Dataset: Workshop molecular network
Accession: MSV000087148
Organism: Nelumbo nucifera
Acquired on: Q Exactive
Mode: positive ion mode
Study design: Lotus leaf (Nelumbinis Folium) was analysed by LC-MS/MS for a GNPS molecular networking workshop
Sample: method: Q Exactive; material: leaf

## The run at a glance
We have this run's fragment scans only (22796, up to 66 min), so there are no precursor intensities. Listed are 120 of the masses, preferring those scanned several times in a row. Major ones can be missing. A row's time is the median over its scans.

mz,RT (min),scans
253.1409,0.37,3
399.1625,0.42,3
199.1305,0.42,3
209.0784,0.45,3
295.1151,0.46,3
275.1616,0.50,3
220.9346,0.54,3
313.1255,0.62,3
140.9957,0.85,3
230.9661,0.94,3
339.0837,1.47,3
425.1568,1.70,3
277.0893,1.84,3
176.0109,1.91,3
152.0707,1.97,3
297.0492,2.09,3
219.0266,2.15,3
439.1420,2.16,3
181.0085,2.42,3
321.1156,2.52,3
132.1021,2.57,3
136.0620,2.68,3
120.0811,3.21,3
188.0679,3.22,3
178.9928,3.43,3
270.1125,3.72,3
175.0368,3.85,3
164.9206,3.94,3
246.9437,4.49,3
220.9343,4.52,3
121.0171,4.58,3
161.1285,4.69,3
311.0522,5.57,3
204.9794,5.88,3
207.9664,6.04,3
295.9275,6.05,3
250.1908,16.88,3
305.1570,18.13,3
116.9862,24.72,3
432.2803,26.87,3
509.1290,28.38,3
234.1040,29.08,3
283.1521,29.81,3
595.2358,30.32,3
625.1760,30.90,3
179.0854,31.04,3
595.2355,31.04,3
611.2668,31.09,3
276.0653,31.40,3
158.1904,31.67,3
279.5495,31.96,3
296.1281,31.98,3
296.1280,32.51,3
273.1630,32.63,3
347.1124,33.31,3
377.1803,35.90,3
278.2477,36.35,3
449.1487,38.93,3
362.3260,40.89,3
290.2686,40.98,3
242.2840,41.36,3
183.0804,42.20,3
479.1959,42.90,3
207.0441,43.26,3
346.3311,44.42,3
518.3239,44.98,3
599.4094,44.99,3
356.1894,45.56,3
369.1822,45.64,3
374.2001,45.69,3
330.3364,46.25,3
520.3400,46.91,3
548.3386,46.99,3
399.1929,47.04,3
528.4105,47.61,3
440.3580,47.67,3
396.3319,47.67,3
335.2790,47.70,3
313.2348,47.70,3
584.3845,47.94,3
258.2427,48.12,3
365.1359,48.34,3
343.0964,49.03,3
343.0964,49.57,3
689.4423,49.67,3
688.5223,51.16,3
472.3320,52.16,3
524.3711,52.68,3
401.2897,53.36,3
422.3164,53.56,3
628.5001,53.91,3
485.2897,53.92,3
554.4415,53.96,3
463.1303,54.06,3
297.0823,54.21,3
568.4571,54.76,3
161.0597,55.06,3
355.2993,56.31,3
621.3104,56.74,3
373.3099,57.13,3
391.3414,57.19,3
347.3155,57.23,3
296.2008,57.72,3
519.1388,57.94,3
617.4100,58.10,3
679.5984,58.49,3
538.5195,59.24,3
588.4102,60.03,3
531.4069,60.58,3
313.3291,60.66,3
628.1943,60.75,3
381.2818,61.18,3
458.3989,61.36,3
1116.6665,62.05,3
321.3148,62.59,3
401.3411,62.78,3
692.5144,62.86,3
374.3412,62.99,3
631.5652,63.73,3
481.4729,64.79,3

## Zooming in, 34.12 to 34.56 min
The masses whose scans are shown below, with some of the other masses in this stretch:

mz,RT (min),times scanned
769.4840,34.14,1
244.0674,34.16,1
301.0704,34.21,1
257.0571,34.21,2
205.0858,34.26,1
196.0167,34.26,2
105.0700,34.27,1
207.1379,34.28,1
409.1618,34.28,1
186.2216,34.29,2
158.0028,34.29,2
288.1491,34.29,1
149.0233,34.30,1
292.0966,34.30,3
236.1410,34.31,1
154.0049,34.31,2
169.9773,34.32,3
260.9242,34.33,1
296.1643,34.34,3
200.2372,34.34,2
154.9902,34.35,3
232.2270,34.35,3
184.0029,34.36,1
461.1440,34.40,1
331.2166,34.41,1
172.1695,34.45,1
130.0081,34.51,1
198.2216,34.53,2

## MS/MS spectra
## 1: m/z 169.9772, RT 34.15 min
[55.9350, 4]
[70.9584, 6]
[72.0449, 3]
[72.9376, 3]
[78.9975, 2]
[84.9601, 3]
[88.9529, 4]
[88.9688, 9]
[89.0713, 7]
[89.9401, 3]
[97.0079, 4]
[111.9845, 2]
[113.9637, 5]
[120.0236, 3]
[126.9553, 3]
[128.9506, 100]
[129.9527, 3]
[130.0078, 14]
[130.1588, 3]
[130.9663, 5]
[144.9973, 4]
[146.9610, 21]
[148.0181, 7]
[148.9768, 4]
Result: Reads as inorganic or metal-containing ion.

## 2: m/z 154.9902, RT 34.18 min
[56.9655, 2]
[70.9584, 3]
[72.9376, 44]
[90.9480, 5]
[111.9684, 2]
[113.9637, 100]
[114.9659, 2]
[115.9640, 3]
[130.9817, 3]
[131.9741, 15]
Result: Reads as inorganic or metal-containing ion.

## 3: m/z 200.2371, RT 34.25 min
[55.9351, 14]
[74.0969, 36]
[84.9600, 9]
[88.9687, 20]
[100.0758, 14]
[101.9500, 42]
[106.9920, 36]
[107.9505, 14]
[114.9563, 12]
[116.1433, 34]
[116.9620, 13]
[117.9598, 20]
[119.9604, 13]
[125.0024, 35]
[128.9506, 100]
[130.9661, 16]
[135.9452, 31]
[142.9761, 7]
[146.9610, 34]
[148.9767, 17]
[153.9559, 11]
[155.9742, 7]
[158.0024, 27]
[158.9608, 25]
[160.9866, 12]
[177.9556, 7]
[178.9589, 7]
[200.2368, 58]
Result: Tentative composition C13H30N+. Some main peaks are unassigned, so the spectrum may be mixed.

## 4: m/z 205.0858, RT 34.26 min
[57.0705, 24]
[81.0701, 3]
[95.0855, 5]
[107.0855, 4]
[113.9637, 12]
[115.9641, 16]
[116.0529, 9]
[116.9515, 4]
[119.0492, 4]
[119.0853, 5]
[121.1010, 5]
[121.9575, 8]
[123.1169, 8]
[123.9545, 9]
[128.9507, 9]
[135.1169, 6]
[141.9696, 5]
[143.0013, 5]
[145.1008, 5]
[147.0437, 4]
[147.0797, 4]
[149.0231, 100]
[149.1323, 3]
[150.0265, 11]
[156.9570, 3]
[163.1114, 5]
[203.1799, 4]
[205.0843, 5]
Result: Composition C12H13O3+; not identified further.
Structure candidates for C12H14O4 [M+H-H2O]+, most likely first: Diethyl phthalate, CCOC(=O)c1ccccc1C(=O)OCC, p=0.10; Monobutyl phthalate, CCCCOC(=O)c1ccccc1C(=O)O, p=0.05; something else, p=0.85
Assigned peaks: 57.0705 = C4H9+; 119.0853 = C9H11+; 121.1010 = C9H13+; 147.0437 = C9H7O2+; 149.0231 = C8H5O3+; 205.0843 = precursor

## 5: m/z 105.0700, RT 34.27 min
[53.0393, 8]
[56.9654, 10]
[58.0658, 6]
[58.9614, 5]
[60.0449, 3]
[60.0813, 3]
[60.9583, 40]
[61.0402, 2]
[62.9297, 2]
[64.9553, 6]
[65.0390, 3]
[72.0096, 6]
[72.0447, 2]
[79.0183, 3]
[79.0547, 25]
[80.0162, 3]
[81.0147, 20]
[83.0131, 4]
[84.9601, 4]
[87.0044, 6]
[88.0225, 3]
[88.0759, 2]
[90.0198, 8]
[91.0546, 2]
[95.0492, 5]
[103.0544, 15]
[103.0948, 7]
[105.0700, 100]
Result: Composition C8H9+; not identified further.

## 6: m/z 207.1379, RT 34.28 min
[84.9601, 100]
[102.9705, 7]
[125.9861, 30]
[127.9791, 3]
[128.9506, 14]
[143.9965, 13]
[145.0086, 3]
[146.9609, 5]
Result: Tentative composition C13H19O2+. The call may need more than this one scan. Some main peaks are unassigned, so the spectrum may be mixed.

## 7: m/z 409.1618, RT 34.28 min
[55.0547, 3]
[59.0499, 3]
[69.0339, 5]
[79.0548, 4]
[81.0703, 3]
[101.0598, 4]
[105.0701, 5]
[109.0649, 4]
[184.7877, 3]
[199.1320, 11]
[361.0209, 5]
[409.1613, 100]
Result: Tentative composition C22H26NaO6+.
Assigned peaks: 55.0547 = C4H7+; 59.0499 = C3H7O+; 69.0339 = C4H5O+; 79.0548 = C6H7+; 81.0703 = C6H9+; 101.0598 = C5H9O2+; 105.0701 = C8H9+; 109.0649 = C7H9O+; 409.1613 = precursor

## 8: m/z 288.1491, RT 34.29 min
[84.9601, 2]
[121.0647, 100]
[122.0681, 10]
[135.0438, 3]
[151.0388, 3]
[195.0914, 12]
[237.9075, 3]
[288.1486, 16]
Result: Likely formula C19H17N3 ([M+H]+, ion C19H18N3+).

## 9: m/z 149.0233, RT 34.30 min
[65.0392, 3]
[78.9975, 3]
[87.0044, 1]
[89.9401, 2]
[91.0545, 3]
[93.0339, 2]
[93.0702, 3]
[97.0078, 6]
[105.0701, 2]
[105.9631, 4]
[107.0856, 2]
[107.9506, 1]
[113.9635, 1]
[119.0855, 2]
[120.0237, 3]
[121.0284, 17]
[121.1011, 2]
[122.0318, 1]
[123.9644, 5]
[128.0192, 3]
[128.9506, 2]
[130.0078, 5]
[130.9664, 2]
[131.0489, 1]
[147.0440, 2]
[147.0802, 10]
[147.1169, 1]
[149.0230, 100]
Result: Composition C8H5O3+; not identified further.

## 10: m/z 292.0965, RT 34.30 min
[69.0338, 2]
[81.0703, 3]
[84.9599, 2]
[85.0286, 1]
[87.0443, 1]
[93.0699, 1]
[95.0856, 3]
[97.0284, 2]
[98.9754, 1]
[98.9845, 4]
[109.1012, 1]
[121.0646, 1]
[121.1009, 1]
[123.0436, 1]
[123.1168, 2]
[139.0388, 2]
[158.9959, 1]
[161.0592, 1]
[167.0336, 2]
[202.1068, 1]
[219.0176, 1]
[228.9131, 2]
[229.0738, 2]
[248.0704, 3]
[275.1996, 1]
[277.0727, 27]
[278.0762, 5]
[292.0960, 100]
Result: Likely formula C18H13NO3 ([M+H]+, ion C18H14NO3+).
Assigned peaks: 69.0338 = C4H5O+; 85.0286 = C4H5O2+; 87.0443 = C4H7O2+; 97.0284 = C5H5O2+; 121.0646 = C8H9O+; 123.0436 = C7H7O2+; 139.0388 = C7H7O3+; 161.0592 = C10H9O2+; 248.0704 = C16H10NO2+; 277.0727 = C17H11NO3+•; 292.0960 = precursor

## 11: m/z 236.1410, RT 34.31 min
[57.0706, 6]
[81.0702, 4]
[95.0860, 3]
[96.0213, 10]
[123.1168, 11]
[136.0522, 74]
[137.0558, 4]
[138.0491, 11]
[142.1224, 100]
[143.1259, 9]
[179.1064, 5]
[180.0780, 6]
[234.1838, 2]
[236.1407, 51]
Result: Tentative composition C11H23ClNO2+. A better scan would help confirm this.
Structure candidates for C11H22ClNO2 [M+H]+, most likely first: CC1(C)CC(O)CC(C)(C)N1OCCCl (in silico), p=0.12; something else, p=0.88
Assigned peaks: 57.0706 = C4H9+; 96.0213 = C2H7ClNO+; 123.1168 = C9H15+; 136.0522 = C5H11ClNO+; 142.1224 = C8H16NO+; 180.0780 = C7H15ClNO2+; 236.1407 = precursor

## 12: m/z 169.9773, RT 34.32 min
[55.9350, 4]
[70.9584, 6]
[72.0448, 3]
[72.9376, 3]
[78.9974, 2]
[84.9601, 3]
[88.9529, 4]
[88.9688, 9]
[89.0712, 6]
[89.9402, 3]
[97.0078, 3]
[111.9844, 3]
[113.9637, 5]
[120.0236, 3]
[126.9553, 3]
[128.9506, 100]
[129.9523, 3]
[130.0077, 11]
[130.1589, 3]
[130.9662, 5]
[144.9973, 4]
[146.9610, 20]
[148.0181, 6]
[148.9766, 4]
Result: Reads as inorganic or metal-containing ion.

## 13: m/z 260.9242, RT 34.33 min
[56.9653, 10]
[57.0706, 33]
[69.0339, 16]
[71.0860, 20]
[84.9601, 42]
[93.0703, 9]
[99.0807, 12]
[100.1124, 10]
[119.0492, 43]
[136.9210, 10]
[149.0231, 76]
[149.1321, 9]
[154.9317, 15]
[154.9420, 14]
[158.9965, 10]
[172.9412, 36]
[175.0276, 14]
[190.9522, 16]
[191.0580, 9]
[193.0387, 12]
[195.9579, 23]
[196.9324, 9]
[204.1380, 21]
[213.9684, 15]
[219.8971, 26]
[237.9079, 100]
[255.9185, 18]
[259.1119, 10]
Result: Formula: undetermined. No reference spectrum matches.

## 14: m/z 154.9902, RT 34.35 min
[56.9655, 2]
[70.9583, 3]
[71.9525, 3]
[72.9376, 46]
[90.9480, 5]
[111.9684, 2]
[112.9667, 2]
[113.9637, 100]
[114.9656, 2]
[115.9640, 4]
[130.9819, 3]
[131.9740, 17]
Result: Reads as inorganic or metal-containing ion.

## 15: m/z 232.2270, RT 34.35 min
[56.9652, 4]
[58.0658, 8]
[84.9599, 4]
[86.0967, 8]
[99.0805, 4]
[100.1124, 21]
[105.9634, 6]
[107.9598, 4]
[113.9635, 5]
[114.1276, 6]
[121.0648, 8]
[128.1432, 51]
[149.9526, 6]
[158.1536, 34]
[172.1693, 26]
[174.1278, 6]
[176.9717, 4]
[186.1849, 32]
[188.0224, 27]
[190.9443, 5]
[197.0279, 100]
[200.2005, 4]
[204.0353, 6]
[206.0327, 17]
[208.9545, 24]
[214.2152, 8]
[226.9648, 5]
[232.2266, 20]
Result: Tentative composition C13H30NO2+.

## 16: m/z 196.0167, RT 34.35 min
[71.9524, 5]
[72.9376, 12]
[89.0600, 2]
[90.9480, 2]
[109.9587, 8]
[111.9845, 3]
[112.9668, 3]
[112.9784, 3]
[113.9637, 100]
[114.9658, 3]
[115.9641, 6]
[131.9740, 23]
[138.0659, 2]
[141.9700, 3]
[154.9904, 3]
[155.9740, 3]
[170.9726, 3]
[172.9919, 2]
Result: Reads as inorganic or metal-containing ion.

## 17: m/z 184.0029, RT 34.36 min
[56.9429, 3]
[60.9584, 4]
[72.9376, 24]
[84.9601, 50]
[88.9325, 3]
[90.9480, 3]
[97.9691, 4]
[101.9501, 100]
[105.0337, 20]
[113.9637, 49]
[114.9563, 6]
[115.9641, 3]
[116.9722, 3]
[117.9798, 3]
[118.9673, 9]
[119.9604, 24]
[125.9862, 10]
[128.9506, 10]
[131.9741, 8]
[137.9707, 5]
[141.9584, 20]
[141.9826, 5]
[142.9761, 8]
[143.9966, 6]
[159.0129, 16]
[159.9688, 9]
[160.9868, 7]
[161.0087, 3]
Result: Reads as inorganic or metal-containing ion.

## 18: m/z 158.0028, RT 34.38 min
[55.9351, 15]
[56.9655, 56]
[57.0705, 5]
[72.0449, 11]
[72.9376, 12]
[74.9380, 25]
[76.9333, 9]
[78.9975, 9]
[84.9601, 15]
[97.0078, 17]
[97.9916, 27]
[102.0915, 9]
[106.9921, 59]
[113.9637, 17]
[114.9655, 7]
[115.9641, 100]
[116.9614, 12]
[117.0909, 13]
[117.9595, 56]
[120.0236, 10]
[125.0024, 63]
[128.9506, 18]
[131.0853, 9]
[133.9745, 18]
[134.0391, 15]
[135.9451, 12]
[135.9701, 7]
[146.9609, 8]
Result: Reads as inorganic or metal-containing ion.

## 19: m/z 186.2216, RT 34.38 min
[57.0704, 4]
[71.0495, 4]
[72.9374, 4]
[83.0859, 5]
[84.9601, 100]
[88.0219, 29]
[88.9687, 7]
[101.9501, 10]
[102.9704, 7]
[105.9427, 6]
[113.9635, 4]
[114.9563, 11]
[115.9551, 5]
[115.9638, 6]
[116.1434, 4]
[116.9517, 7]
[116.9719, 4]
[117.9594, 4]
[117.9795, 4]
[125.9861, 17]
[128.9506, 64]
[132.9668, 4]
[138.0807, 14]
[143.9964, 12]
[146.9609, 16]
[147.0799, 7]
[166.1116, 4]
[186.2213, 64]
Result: Reads as inorganic or metal-containing ion.

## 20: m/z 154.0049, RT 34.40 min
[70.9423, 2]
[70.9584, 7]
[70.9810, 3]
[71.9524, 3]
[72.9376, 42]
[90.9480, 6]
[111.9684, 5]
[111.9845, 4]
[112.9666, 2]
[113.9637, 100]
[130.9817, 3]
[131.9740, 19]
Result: Reads as inorganic or metal-containing ion.

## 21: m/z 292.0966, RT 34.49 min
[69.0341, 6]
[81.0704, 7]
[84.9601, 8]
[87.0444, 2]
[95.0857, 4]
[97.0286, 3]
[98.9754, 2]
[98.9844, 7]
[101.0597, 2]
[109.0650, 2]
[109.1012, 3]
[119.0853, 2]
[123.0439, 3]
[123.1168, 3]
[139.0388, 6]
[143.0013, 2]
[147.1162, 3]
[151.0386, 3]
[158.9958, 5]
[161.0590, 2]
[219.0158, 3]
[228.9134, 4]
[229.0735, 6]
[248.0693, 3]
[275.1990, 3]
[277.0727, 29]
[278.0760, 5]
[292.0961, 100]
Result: Likely formula C18H13NO3 ([M+H]+, ion C18H14NO3+).
Assigned peaks: 69.0341 = C4H5O+; 87.0444 = C4H7O2+; 97.0286 = C5H5O2+; 123.0439 = C7H7O2+; 139.0388 = C7H7O3+; 151.0386 = C8H7O3+; 161.0590 = C10H9O2+; 229.0735 = C13H11NO3+•; 277.0727 = C17H11NO3+•; 292.0961 = precursor

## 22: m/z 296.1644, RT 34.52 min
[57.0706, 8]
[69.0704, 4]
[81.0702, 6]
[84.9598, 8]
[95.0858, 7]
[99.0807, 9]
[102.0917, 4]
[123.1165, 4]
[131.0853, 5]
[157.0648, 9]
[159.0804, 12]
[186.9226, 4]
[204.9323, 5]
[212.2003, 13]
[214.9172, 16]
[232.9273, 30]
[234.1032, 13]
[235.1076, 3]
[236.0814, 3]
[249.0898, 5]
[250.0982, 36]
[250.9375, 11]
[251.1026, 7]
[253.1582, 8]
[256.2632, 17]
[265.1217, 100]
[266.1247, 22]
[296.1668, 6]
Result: Composition C19H22NO2+; not identified further.
Assigned peaks: 57.0706 = C4H9+; 81.0702 = C6H9+; 95.0858 = C7H11+; 99.0807 = C6H11O+; 131.0853 = C10H11+; 157.0648 = C11H9O+; 159.0804 = C11H11O+; 250.0982 = C17H14O2+•; 253.1582 = C18H21O+; 265.1217 = C18H17O2+; 296.1668 = precursor

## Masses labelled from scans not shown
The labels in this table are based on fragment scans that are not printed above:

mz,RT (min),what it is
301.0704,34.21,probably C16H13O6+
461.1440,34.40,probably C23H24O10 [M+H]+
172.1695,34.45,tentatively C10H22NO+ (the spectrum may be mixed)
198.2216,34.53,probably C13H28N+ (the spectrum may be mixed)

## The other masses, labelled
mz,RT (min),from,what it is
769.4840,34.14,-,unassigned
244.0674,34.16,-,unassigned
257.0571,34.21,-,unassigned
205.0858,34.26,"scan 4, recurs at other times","C12H13O3+ (perhaps background, or a peak's tail)"
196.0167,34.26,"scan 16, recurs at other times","probably an inorganic or metal-containing ion (perhaps background, or a peak's tail)"
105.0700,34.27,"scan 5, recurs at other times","probably C8H9+ (perhaps background, or a peak's tail)"
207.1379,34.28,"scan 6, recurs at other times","tentatively C13H19O2+ (the spectrum may be mixed) (perhaps background, or a peak's tail)"
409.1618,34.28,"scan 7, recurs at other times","tentatively C22H26NaO6+ (perhaps background, or a peak's tail)"
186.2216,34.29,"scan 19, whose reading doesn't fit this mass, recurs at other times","unassigned (perhaps background, or a peak's tail)"
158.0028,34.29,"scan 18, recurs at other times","probably an inorganic or metal-containing ion (perhaps background, or a peak's tail)"
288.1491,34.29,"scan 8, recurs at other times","probably C19H17N3 [M+H]+ (perhaps background, or a peak's tail)"
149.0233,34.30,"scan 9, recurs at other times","probably C8H5O3+ (perhaps background, or a peak's tail)"
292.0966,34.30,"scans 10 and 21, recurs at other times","probably C18H13NO3 [M+H]+ (perhaps background, or a peak's tail)"
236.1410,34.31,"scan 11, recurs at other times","tentatively C11H23ClNO2+ (perhaps background, or a peak's tail)"
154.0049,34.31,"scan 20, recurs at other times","probably an inorganic or metal-containing ion (perhaps background, or a peak's tail)"
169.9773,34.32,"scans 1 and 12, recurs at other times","probably an inorganic or metal-containing ion (perhaps background, or a peak's tail)"
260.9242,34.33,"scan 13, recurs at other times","unassigned (perhaps background, or a peak's tail)"
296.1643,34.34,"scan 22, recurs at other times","C19H22NO2+ (perhaps background, or a peak's tail)"
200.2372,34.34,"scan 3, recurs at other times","tentatively C13H30N+ (the spectrum may be mixed) (perhaps background, or a peak's tail)"
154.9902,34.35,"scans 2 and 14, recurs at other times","probably an inorganic or metal-containing ion (perhaps background, or a peak's tail)"
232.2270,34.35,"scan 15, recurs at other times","tentatively C13H30NO2+ (perhaps background, or a peak's tail)"
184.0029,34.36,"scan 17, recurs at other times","probably an inorganic or metal-containing ion (perhaps background, or a peak's tail)"
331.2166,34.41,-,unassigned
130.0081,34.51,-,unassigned